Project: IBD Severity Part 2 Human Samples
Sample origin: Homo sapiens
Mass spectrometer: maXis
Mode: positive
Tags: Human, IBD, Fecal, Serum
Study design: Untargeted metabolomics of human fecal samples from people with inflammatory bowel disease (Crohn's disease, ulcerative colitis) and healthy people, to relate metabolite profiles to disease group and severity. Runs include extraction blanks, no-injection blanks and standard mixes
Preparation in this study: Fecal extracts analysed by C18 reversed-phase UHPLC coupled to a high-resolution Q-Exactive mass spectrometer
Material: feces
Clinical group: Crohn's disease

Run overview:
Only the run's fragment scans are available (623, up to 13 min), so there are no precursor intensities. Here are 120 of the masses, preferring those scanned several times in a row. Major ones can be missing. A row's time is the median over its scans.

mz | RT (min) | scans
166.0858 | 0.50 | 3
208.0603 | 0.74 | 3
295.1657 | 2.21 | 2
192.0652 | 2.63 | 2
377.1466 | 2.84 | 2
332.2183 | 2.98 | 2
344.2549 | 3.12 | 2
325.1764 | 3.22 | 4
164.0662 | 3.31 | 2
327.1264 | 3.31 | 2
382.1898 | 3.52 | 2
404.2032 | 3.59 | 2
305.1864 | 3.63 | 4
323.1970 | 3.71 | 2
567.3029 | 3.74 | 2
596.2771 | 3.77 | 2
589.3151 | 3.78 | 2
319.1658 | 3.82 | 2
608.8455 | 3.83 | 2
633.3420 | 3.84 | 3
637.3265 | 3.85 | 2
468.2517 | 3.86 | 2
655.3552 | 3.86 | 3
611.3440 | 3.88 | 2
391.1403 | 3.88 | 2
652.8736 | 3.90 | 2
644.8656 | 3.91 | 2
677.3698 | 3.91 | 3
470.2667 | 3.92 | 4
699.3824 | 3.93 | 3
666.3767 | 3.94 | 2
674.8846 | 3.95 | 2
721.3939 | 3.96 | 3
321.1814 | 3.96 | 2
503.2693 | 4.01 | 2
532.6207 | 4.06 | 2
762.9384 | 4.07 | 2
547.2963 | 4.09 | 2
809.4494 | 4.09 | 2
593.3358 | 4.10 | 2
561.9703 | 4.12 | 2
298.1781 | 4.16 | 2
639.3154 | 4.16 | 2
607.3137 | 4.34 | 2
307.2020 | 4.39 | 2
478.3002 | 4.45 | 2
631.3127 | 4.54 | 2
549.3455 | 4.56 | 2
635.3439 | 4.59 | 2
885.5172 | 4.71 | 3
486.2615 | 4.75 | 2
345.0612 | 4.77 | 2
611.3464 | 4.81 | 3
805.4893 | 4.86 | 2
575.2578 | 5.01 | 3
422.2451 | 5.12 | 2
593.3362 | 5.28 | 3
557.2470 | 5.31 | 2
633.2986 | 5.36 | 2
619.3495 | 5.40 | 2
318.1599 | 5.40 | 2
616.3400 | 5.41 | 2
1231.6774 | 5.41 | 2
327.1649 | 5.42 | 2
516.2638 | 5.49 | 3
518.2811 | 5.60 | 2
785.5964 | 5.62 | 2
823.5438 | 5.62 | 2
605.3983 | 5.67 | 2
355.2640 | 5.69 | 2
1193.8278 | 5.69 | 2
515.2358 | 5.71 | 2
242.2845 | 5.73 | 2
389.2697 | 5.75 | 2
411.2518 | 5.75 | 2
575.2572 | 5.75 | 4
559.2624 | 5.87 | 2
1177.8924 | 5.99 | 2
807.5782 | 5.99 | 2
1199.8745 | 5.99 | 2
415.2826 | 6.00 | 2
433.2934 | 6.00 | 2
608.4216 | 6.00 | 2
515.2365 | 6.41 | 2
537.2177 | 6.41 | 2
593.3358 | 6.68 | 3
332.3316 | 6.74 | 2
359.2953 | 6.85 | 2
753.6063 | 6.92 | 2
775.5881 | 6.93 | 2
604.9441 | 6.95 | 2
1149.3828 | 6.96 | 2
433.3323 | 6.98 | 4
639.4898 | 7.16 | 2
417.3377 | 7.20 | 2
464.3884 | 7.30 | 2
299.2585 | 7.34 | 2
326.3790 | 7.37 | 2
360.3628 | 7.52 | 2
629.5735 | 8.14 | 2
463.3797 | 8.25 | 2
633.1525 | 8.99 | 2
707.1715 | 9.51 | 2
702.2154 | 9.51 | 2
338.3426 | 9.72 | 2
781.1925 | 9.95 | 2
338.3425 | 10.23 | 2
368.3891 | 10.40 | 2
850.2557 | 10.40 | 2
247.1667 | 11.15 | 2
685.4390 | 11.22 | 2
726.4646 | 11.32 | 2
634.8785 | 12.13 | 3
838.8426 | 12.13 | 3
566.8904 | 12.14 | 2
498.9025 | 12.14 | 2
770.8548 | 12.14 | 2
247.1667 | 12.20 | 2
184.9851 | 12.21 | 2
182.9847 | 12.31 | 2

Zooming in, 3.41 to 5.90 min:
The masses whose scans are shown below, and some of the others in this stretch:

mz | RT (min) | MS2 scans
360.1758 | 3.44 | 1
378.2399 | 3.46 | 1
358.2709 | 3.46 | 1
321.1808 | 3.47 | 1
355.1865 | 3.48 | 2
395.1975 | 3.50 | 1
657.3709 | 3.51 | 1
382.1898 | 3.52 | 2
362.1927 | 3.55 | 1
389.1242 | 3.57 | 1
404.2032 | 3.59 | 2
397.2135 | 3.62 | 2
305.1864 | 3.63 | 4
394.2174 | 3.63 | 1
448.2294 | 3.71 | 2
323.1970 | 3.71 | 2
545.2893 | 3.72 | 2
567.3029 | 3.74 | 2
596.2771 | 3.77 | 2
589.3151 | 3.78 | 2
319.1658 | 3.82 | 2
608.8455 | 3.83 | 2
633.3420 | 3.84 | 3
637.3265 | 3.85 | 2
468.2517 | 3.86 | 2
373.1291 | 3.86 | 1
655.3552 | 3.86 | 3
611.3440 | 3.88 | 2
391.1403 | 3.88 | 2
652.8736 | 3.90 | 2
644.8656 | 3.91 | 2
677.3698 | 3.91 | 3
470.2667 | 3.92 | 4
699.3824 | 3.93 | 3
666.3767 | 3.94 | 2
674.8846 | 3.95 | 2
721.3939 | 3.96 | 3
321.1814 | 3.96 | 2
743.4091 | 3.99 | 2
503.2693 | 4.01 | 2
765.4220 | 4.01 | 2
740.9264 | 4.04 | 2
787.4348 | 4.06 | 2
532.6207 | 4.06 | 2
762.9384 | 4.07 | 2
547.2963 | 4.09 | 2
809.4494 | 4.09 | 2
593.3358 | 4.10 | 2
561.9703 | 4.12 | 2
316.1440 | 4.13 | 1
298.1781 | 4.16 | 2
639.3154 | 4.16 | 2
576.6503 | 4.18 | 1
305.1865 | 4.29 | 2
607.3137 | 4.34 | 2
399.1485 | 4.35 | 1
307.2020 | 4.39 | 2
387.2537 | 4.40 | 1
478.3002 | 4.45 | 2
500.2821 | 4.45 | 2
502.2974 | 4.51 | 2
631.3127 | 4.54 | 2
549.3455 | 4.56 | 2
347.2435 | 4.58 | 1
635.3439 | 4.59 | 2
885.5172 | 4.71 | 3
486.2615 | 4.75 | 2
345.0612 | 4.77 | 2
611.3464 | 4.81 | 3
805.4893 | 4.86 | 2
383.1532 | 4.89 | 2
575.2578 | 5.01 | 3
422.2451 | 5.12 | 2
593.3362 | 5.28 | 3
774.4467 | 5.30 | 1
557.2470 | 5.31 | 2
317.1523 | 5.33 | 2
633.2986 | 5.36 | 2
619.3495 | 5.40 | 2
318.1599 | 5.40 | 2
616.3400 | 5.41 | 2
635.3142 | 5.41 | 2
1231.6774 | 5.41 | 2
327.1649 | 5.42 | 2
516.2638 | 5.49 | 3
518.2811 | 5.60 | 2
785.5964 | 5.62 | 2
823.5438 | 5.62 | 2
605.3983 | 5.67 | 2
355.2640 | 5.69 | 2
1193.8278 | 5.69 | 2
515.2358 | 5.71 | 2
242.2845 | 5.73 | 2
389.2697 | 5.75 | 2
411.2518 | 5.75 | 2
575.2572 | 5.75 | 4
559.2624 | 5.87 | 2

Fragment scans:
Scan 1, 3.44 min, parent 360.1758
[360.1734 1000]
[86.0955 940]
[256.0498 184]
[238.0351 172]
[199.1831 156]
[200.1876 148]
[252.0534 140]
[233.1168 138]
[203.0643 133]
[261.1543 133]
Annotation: Fragments with one fitting formula: 86.0955 C5H12N+. Often a marker: 86.0955 (leucine or isoleucine immonium); isomers are possible. Formula: undetermined. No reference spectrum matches.

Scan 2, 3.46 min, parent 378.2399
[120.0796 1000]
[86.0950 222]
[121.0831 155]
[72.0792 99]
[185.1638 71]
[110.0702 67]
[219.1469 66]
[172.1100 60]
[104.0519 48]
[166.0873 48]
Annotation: Likely formula C20H31N3O4 ([M+H]+, ion C20H32N3O4+). A better scan would help confirm this. (p = 0.89).
Annotated peaks: 72.0792 C4H10N+; 86.0950 C5H12N+; 110.0702 C5H8N3+; 120.0796 C8H10N+; 172.1100 C12H14N+; 185.1638 C10H21N2O+; 219.1469 C13H19N2O+
Candidates for C20H31N3O4 [M+H]+, with the chance of each: 4% Val-Phe-Ile, CCC(C)C(NC(=O)C(Cc1ccccc1)NC(=O)C(N)C(C)C)C(=O)O; 3% Phe-Val-Ile, CCC(C)C(NC(=O)C(NC(=O)C(N)Cc1ccccc1)C(C)C)C(=O)O; 3% Val-Phe-Leu, CC(C)CC(NC(=O)C(Cc1ccccc1)NC(=O)C(N)C(C)C)C(=O)O; 3% Phe-Val-Leu, CC(C)CC(NC(=O)C(NC(=O)C(N)Cc1ccccc1)C(C)C)C(=O)O; 3% Leu-Val-Phe, CC(C)CC(N)C(=O)NC(C(=O)NC(Cc1ccccc1)C(=O)O)C(C)C; 84% not listed

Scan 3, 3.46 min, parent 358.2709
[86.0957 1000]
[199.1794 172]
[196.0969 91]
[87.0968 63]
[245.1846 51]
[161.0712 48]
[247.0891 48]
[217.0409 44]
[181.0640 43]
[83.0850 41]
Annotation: Likely formula C18H35N3O4 ([M+H]+, ion C18H36N3O4+). (p = 0.81).
Annotated peaks: 83.0850 C6H11+; 86.0957 C5H12N+; 181.0640 C13H9O+; 199.1794 C11H23N2O+; 245.1846 C12H25N2O3+
Candidates for C18H35N3O4 [M+H]+, with the chance of each: 23% Leu-leu-leu, CC(C)CC(N)C(=O)NC(CC(C)C)C(=O)NC(CC(C)C)C(=O)O; 18% Ile-Ile-Ile, CCC(C)C(N)C(=O)NC(C(=O)NC(C(=O)O)C(C)CC)C(C)CC; 5% Leu-Ile-Ile, CCC(C)C(NC(=O)C(NC(=O)C(N)CC(C)C)C(C)CC)C(=O)O; 4% Leu-Leu-Ile, CCC(C)C(NC(=O)C(CC(C)C)NC(=O)C(N)CC(C)C)C(=O)O; 4% Ile-Ile-Leu, CCC(C)C(N)C(=O)NC(C(=O)NC(CC(C)C)C(=O)O)C(C)CC; 46% not listed

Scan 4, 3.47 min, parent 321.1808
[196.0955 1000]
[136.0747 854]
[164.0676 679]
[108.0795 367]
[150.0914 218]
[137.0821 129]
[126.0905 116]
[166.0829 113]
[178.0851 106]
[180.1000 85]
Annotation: Ion formula probably C17H25N2O4+. This ion alone may not settle the call. (p = 0.59).
Annotated peaks: 108.0795 C7H10N+; 126.0905 C7H12NO+; 136.0747 C8H10NO+; 150.0914 C9H12NO+; 178.0851 C10H12NO2+; 180.1000 C10H14NO2+; 196.0955 C10H14NO3+

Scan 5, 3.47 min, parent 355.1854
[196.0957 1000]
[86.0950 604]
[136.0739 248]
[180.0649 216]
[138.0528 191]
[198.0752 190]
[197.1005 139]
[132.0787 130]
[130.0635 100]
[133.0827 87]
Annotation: Fragments with one fitting formula: 86.0950 C5H12N+. Often a marker: 86.0950 (leucine or isoleucine immonium); isomers are possible. Formula: undetermined. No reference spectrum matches.

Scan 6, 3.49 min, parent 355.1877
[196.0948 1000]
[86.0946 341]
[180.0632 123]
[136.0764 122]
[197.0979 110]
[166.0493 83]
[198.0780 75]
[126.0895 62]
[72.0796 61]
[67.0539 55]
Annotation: Ion formula probably C17H27N2O6+. (p = 0.52). Likely class: Carboxylic acids and derivatives.
Annotated peaks: 67.0539 C5H7+; 72.0796 C4H10N+; 86.0946 C5H12N+; 126.0895 C7H12NO+; 166.0493 C8H8NO3+; 180.0632 C9H10NO3+; 196.0948 C10H14NO3+

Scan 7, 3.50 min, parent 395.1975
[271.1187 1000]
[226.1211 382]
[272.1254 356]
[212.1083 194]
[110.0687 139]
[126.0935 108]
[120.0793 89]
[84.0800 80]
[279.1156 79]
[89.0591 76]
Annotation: Ion formula probably C23H27N2O4+. (p = 0.56).
Annotated peaks: 84.0800 C5H10N+; 120.0793 C8H10N+; 226.1211 C15H16NO+; 272.1254 C16H18NO3+; 279.1156 C22H15+

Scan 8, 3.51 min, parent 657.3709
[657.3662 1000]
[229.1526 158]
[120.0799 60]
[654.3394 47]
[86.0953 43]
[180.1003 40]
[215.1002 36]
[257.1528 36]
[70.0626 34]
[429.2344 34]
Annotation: Fragments with one fitting formula: 120.0799 C8H10N+, 86.0953 C5H12N+. Often a marker: 120.0799 (phenylalanine immonium), 86.0953 (leucine or isoleucine immonium); isomers are possible. Formula: undetermined. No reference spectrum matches.

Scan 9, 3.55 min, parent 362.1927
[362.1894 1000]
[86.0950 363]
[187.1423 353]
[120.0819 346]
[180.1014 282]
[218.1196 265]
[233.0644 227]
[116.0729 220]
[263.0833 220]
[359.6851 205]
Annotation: Ion formula probably C15H28N3O7+. The call may need more than this one scan. (p = 0.53).
Annotated peaks: 86.0950 C5H12N+; 180.1014 C10H14NO2+; 187.1423 C9H19N2O2+; 233.0644 C9H13O7+; 263.0833 C9H15N2O7+ (loss of C6H13N); 362.1894 C15H28N3O7+ (precursor)
Candidates for C15H27N3O7 [M+H]+, with the chance of each: 16% Ile-Thr-Glu, CCC(C)C(N)C(=O)NC(C(=O)NC(CCC(=O)O)C(=O)O)C(C)O; 84% not listed

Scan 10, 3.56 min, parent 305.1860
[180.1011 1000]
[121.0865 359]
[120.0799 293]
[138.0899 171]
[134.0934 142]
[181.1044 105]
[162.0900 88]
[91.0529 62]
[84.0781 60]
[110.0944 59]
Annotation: The ion is C17H25N2O3+. A better scan would help confirm this. (p = 0.92).
Annotated peaks: 91.0529 C7H7+; 110.0944 C7H12N+; 120.0799 C8H10N+; 138.0899 C8H12NO+; 162.0900 C10H12NO+; 180.1011 C10H14NO2+

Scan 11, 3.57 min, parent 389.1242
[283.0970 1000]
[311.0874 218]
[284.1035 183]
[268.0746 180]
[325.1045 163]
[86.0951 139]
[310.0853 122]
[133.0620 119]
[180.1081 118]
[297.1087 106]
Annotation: Mass differences fit CH2O2 + H2O to 325.1045. Fragments with one fitting formula: 86.0951 C5H12N+. Formula: undetermined. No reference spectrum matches.

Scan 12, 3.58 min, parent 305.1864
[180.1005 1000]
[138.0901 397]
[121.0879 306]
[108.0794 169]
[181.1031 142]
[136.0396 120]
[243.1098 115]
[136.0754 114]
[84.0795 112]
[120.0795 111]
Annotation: The ion is C17H25N2O3+. A better scan would help confirm this. (p = 0.92).
Annotated peaks: 84.0795 C5H10N+; 108.0794 C7H10N+; 120.0795 C8H10N+; 136.0754 C8H10NO+; 138.0901 C8H12NO+; 180.1005 C10H14NO2+; 243.1098 C14H15N2O2+

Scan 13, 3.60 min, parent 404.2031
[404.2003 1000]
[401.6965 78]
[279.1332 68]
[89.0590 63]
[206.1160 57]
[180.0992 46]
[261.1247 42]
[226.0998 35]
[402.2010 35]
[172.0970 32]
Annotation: Fragments with one fitting formula: 89.0590 C4H9O2+. Often a marker: 89.0590 (polyethylene glycol unit); isomers are possible. Formula: undetermined. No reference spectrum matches.

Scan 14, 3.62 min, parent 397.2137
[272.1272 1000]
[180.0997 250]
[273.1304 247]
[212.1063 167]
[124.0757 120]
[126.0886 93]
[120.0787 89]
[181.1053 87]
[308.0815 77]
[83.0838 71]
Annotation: Ion formula probably C23H29N2O4+. (p = 0.69).
Annotated peaks: 83.0838 C6H11+; 120.0787 C8H10N+; 124.0757 C7H10NO+; 180.0997 C10H14NO2+; 212.1063 C14H14NO+; 272.1272 C16H18NO3+

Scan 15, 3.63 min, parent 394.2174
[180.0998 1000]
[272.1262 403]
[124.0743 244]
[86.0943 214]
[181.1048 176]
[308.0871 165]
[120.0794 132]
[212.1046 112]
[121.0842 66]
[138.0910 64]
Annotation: Fragments with one fitting formula: 138.0910 C8H12NO+, 120.0794 C8H10N+. Formula: undetermined. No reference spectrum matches.

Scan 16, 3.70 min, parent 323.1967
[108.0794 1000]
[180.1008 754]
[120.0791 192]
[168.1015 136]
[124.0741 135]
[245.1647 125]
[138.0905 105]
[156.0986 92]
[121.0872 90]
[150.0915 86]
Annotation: Ion formula probably C17H27N2O4+. This ion alone may not settle the call. (p = 0.88).
Annotated peaks: 108.0794 C7H10N+; 120.0791 C8H10N+; 124.0741 C7H10NO+; 138.0905 C8H12NO+; 168.1015 C9H14NO2+; 180.1008 C10H14NO2+; 245.1647 C15H21N2O+ (loss of C2H6O3)

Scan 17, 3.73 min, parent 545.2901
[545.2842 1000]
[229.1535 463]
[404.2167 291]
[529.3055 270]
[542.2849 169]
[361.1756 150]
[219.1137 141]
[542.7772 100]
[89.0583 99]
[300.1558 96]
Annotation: Fragments with one fitting formula: 89.0583 C4H9O2+. Often a marker: 89.0583 (polyethylene glycol unit); isomers are possible. Formula: undetermined. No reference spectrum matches.

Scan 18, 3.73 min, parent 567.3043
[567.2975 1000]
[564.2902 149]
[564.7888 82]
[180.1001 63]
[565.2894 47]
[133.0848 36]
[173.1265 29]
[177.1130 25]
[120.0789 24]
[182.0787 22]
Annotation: Formula: undetermined. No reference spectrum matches.

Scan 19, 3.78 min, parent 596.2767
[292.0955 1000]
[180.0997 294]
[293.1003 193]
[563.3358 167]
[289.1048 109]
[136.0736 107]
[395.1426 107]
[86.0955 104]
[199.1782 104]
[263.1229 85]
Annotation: Fragments with one fitting formula: 86.0955 C5H12N+. Formula: undetermined. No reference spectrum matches.

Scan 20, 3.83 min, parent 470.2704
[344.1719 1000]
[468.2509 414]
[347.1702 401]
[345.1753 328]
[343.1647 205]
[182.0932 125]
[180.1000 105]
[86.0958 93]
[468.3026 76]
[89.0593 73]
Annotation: Fragments with one fitting formula: 89.0593 C4H9O2+, 86.0958 C5H12N+. Formula: undetermined. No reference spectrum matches.

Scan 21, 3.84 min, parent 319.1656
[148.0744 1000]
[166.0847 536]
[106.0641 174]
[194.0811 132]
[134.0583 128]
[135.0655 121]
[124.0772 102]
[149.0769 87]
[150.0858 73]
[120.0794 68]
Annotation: Likely formula C17H22N2O4 ([M+H]+, ion C17H23N2O4+). (p = 0.83).
Annotated peaks: 106.0641 C7H8N+; 120.0794 C8H10N+; 134.0583 C8H8NO+; 148.0744 C9H10NO+; 166.0847 C9H12NO2+; 194.0811 C10H12NO3+

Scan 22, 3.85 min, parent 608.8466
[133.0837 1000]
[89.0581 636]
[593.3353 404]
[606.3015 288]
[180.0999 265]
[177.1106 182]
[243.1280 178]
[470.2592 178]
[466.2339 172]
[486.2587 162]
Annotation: Fragments with one fitting formula: 89.0581 C4H9O2+. Often a marker: 89.0581 (polyethylene glycol unit); isomers are possible. Formula: undetermined. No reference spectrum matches.

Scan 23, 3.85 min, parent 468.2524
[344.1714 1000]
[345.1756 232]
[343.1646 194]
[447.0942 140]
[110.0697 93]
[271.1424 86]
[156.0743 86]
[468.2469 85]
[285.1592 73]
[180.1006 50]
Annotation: Ion formula probably C26H34N3O5+. A better scan would help confirm this. (p = 0.68).
Annotated peaks: 110.0697 C5H8N3+; 156.0743 C6H10N3O2+; 180.1006 C10H14NO2+; 271.1424 C16H19N2O2+; 468.2469 C26H34N3O5+ (precursor)

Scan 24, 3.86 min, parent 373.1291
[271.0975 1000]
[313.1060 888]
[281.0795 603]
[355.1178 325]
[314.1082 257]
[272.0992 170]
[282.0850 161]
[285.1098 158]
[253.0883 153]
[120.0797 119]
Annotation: Mass differences fit C2H4O2 to 313.1060. Fragments with one fitting formula: 120.0797 C8H10N+. Formula: undetermined. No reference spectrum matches.

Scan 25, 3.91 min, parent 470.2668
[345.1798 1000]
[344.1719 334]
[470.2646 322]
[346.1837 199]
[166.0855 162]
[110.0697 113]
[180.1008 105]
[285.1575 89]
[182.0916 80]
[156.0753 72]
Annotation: Ranked ion formulas (unconfirmed): C26H36N3O5+, score 0.15. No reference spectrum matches.

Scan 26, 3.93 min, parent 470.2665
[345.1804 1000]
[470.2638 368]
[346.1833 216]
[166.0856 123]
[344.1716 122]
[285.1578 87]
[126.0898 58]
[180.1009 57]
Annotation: Ranked ion formulas (unconfirmed): C26H36N3O5+, score 0.13. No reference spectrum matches.

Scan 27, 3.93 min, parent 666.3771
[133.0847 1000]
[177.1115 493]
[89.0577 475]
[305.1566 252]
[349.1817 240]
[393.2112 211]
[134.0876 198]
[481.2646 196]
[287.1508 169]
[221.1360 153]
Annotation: Fragments with one fitting formula: 89.0577 C4H9O2+. Often a marker: 89.0577 (polyethylene glycol unit); isomers are possible. Formula: undetermined. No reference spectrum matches.

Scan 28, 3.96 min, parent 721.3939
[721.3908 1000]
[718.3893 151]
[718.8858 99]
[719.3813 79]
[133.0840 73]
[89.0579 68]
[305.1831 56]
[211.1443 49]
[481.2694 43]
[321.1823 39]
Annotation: Fragments with one fitting formula: 89.0579 C4H9O2+. Often a marker: 89.0579 (polyethylene glycol unit); isomers are possible. Formula: undetermined. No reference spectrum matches.

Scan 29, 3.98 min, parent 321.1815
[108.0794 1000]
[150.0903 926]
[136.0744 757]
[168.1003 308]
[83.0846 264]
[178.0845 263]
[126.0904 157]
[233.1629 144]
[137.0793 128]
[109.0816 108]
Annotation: Likely formula C17H24N2O4 ([M+H]+, ion C17H25N2O4+). (p = 0.88).
Annotated peaks: 83.0846 C6H11+; 108.0794 C7H10N+; 126.0904 C7H12NO+; 136.0744 C8H10NO+; 150.0903 C9H12NO+; 168.1003 C9H14NO2+; 178.0845 C10H12NO2+; 233.1629 C14H21N2O+ (loss of C3H4O3)

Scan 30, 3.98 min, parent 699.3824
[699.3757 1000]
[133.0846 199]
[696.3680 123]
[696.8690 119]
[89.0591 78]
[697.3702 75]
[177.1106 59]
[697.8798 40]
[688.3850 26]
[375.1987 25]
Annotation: Fragments with one fitting formula: 89.0591 C4H9O2+. Often a marker: 89.0591 (polyethylene glycol unit); isomers are possible. Formula: undetermined. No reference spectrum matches.

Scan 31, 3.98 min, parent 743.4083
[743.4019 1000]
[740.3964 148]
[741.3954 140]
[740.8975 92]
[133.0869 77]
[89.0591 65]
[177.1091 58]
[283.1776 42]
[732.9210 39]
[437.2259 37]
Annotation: Fragments with one fitting formula: 89.0591 C4H9O2+. Often a marker: 89.0591 (polyethylene glycol unit); isomers are possible. Formula: undetermined. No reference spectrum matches.

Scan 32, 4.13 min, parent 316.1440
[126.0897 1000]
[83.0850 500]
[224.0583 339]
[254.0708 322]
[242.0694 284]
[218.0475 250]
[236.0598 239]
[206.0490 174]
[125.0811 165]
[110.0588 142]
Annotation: Fragments with one fitting formula: 83.0850 C6H11+. Formula: undetermined. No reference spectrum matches.

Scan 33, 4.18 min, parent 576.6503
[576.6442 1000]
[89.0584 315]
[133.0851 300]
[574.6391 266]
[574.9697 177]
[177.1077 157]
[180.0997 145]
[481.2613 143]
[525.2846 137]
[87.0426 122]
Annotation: Fragments with one fitting formula: 89.0584 C4H9O2+, 87.0426 C4H7O2+. Often a marker: 89.0584 (polyethylene glycol unit); isomers are possible. Formula: undetermined. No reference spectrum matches.

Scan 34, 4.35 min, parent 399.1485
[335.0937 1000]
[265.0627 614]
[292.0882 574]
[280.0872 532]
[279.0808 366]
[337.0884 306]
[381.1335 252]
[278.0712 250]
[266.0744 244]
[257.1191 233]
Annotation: [M+H]+ of C22H23ClN2O3; a weak lead is CCOC(=O)N1CCC(=C2c3ccc(Cl)cc3C(O)Cc3cccnc32)CC1 or something close to it. (p = 0.50).
Annotated peaks: 278.0712 C18H13ClN+; 280.0872 C18H15ClN+; 292.0882 C19H15ClN+; 335.0937 C20H16ClN2O+; 381.1335 C22H22ClN2O2+ (loss of H2O)
Candidates for C22H23ClN2O3 [M+H]+, with the chance of each: 20% CCOC(=O)N1CCC(=C2c3ccc(Cl)cc3C(O)Cc3cccnc32)CC1; 8% CCOC(=O)N1CCC(=C2c3ccc(Cl)cc3CC(O)c3cccnc32)CC1; 72% not listed

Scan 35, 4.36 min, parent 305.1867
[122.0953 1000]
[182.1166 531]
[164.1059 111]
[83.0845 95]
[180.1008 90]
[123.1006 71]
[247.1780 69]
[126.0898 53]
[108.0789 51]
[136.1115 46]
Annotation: Ranked ion formulas (unconfirmed): C17H25N2O3+, score 0.63. Top candidate: [M+H]+ of C17H24N2O3. Assuming C17H25N2O3+: assigned ions: 247.1780 C15H23N2O+, 182.1166 C10H16NO2+, 180.1008 C10H14NO2+, 164.1059 C10H14NO+, 136.1115 C9H14N+, 126.0898 C7H12NO+, 122.0953 C8H12N+, 108.0789 C7H10N+, 83.0845 C6H11+. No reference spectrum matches.

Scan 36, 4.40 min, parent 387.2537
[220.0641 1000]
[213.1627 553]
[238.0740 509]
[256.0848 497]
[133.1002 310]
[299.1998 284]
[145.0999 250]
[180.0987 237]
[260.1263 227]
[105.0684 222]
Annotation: Ion formula probably C24H35O4+.

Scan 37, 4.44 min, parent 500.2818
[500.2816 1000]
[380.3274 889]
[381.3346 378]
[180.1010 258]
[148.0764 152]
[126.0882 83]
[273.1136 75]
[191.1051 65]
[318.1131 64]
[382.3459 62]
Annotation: Formula: undetermined. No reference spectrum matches.

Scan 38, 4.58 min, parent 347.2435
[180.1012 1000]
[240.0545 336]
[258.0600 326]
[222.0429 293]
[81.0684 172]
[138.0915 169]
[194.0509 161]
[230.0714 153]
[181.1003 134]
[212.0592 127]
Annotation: Formula: undetermined. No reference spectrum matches.

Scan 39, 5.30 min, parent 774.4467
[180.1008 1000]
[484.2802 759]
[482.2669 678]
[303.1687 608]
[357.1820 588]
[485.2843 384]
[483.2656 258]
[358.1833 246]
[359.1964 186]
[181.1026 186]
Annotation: Ion formula probably C43H60N5O8+. (p = 0.60).
Annotated peaks: 180.1008 C10H14NO2+; 303.1687 C17H23N2O3+; 357.1820 C25H25O2+; 482.2669 C32H36NO3+; 483.2656 C24H39N2O8+

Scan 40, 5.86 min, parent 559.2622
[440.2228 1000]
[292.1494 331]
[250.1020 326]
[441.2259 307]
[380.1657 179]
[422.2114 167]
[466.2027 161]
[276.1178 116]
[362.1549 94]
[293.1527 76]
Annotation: Likely formula C33H35FN2O5 ([M+H]+, ion C33H36FN2O5+). (p = 1.00). Likely class: Pyrroles.
Annotated peaks: 250.1020 C17H13FN+; 276.1178 C19H15FN+; 292.1494 C20H19FN+; 362.1549 C23H21FNO2+

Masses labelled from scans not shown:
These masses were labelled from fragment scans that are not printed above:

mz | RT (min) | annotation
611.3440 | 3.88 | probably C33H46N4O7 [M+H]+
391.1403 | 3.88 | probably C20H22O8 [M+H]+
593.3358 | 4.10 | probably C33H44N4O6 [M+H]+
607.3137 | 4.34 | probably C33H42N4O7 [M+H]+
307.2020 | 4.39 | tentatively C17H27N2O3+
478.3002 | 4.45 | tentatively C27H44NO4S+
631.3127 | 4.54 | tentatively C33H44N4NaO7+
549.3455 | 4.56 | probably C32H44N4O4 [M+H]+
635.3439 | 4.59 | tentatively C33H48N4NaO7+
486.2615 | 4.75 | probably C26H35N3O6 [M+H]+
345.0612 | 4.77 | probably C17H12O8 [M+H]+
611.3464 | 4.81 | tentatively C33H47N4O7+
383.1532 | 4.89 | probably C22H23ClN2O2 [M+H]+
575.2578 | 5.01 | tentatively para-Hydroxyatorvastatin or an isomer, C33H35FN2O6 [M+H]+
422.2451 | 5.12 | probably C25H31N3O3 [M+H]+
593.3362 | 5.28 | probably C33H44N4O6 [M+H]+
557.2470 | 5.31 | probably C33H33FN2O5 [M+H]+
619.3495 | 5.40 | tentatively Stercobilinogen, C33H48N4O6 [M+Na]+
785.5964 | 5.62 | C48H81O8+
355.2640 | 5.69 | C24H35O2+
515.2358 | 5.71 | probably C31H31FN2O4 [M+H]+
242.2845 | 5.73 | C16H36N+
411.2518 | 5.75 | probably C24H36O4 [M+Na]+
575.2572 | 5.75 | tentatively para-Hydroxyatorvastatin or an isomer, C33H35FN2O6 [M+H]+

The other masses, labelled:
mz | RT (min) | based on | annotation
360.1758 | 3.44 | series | probably an ethoxylated polymer, one of a series 44.026 Da apart in neutral mass
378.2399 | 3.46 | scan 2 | probably C20H31N3O4 [M+H]+
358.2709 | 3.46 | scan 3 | probably C18H35N3O4 [M+H]+
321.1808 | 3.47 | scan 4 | tentatively C17H25N2O4+
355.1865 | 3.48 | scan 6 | tentatively C17H27N2O6+
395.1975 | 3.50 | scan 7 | tentatively C23H27N2O4+
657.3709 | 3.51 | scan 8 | unknown
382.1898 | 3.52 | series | probably an ethoxylated polymer, one of a series 44.026 Da apart in neutral mass
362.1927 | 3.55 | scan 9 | tentatively C15H28N3O7+
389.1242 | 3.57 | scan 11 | unknown
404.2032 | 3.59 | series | probably an ethoxylated polymer, one of a series 44.026 Da apart in neutral mass
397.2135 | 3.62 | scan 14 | tentatively C23H29N2O4+
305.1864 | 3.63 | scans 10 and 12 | probably C17H25N2O3+
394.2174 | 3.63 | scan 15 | unknown
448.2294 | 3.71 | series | probably an ethoxylated polymer, one of a series 44.026 Da apart in neutral mass
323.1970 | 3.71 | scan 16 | tentatively C17H27N2O4+
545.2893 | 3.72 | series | probably an ethoxylated polymer, one of a series 44.026 Da apart in neutral mass
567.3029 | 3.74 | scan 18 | unknown
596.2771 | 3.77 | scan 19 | unknown
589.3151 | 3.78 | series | probably an ethoxylated polymer, one of a series 44.026 Da apart in neutral mass
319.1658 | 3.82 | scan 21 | probably C17H22N2O4 [M+H]+
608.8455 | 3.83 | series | probably an ethoxylated polymer, one of a series 44.026 Da apart in neutral mass
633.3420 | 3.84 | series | probably an ethoxylated polymer, one of a series 44.026 Da apart in neutral mass
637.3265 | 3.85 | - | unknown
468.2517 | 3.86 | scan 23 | tentatively C26H34N3O5+
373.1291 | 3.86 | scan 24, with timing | probably [M+H-H2O]+ of the molecule that gives 391.1403 (C20H22O8)
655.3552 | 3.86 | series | probably an ethoxylated polymer, one of a series 44.026 Da apart in neutral mass
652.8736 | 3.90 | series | probably an ethoxylated polymer, one of a series 44.026 Da apart in neutral mass
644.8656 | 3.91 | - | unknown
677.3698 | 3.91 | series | probably an ethoxylated polymer, one of a series 44.026 Da apart in neutral mass
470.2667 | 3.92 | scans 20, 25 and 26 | unknown
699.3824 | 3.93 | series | probably an ethoxylated polymer, one of a series 44.026 Da apart in neutral mass
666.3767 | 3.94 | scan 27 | unknown
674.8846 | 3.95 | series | probably an ethoxylated polymer, one of a series 44.026 Da apart in neutral mass
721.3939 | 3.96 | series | probably an ethoxylated polymer, one of a series 44.026 Da apart in neutral mass
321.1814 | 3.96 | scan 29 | probably C17H24N2O4 [M+H]+
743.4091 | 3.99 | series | probably an ethoxylated polymer, one of a series 44.026 Da apart in neutral mass
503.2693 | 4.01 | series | probably an ethoxylated polymer, one of a series 44.026 Da apart in neutral mass
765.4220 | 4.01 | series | probably an ethoxylated polymer, one of a series 44.026 Da apart in neutral mass
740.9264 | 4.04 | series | probably an ethoxylated polymer, one of a series 44.026 Da apart in neutral mass
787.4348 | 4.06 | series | probably an ethoxylated polymer, one of a series 44.026 Da apart in neutral mass
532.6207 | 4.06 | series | probably an ethoxylated polymer, one of a series 44.026 Da apart in neutral mass
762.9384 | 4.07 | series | probably an ethoxylated polymer, one of a series 44.026 Da apart in neutral mass
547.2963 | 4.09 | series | probably an ethoxylated polymer, one of a series 44.026 Da apart in neutral mass
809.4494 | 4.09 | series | probably an ethoxylated polymer, one of a series 44.026 Da apart in neutral mass
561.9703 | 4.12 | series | probably an ethoxylated polymer, one of a series 44.026 Da apart in neutral mass
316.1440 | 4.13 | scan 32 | unknown
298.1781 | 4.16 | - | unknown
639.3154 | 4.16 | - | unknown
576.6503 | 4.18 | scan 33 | unknown
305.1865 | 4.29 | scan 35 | unknown
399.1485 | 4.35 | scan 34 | tentatively CCOC(=O)N1CCC(=C2c3ccc(Cl)cc3C(O)Cc3cccnc32)CC1 or an isomer, C22H23ClN2O3 [M+H]+
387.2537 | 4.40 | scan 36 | tentatively C24H35O4+
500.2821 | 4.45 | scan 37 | unknown
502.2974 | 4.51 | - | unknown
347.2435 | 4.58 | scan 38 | unknown
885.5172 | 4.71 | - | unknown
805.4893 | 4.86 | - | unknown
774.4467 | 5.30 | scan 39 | tentatively C43H60N5O8+
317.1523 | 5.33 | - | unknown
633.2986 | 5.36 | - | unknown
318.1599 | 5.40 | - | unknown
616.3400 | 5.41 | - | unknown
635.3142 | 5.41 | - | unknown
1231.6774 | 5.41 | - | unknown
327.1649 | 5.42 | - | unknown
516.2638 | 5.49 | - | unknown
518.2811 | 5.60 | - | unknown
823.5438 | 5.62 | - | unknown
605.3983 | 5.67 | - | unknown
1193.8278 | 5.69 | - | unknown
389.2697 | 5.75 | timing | probably [M+H]+ of the molecule that gives 411.2518 (C24H36O4)
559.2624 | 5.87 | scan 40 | probably C33H35FN2O5 [M+H]+

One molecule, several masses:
- At 3.88 min, 2 masses probably come from one molecule, C20H22O8: 391.1403 [M+H]+ and 373.1291 [M+H-H2O]+.
- At 5.75 min, 2 masses probably come from one molecule, C24H36O4: 411.2518 [M+Na]+ and 389.2697 [M+H]+.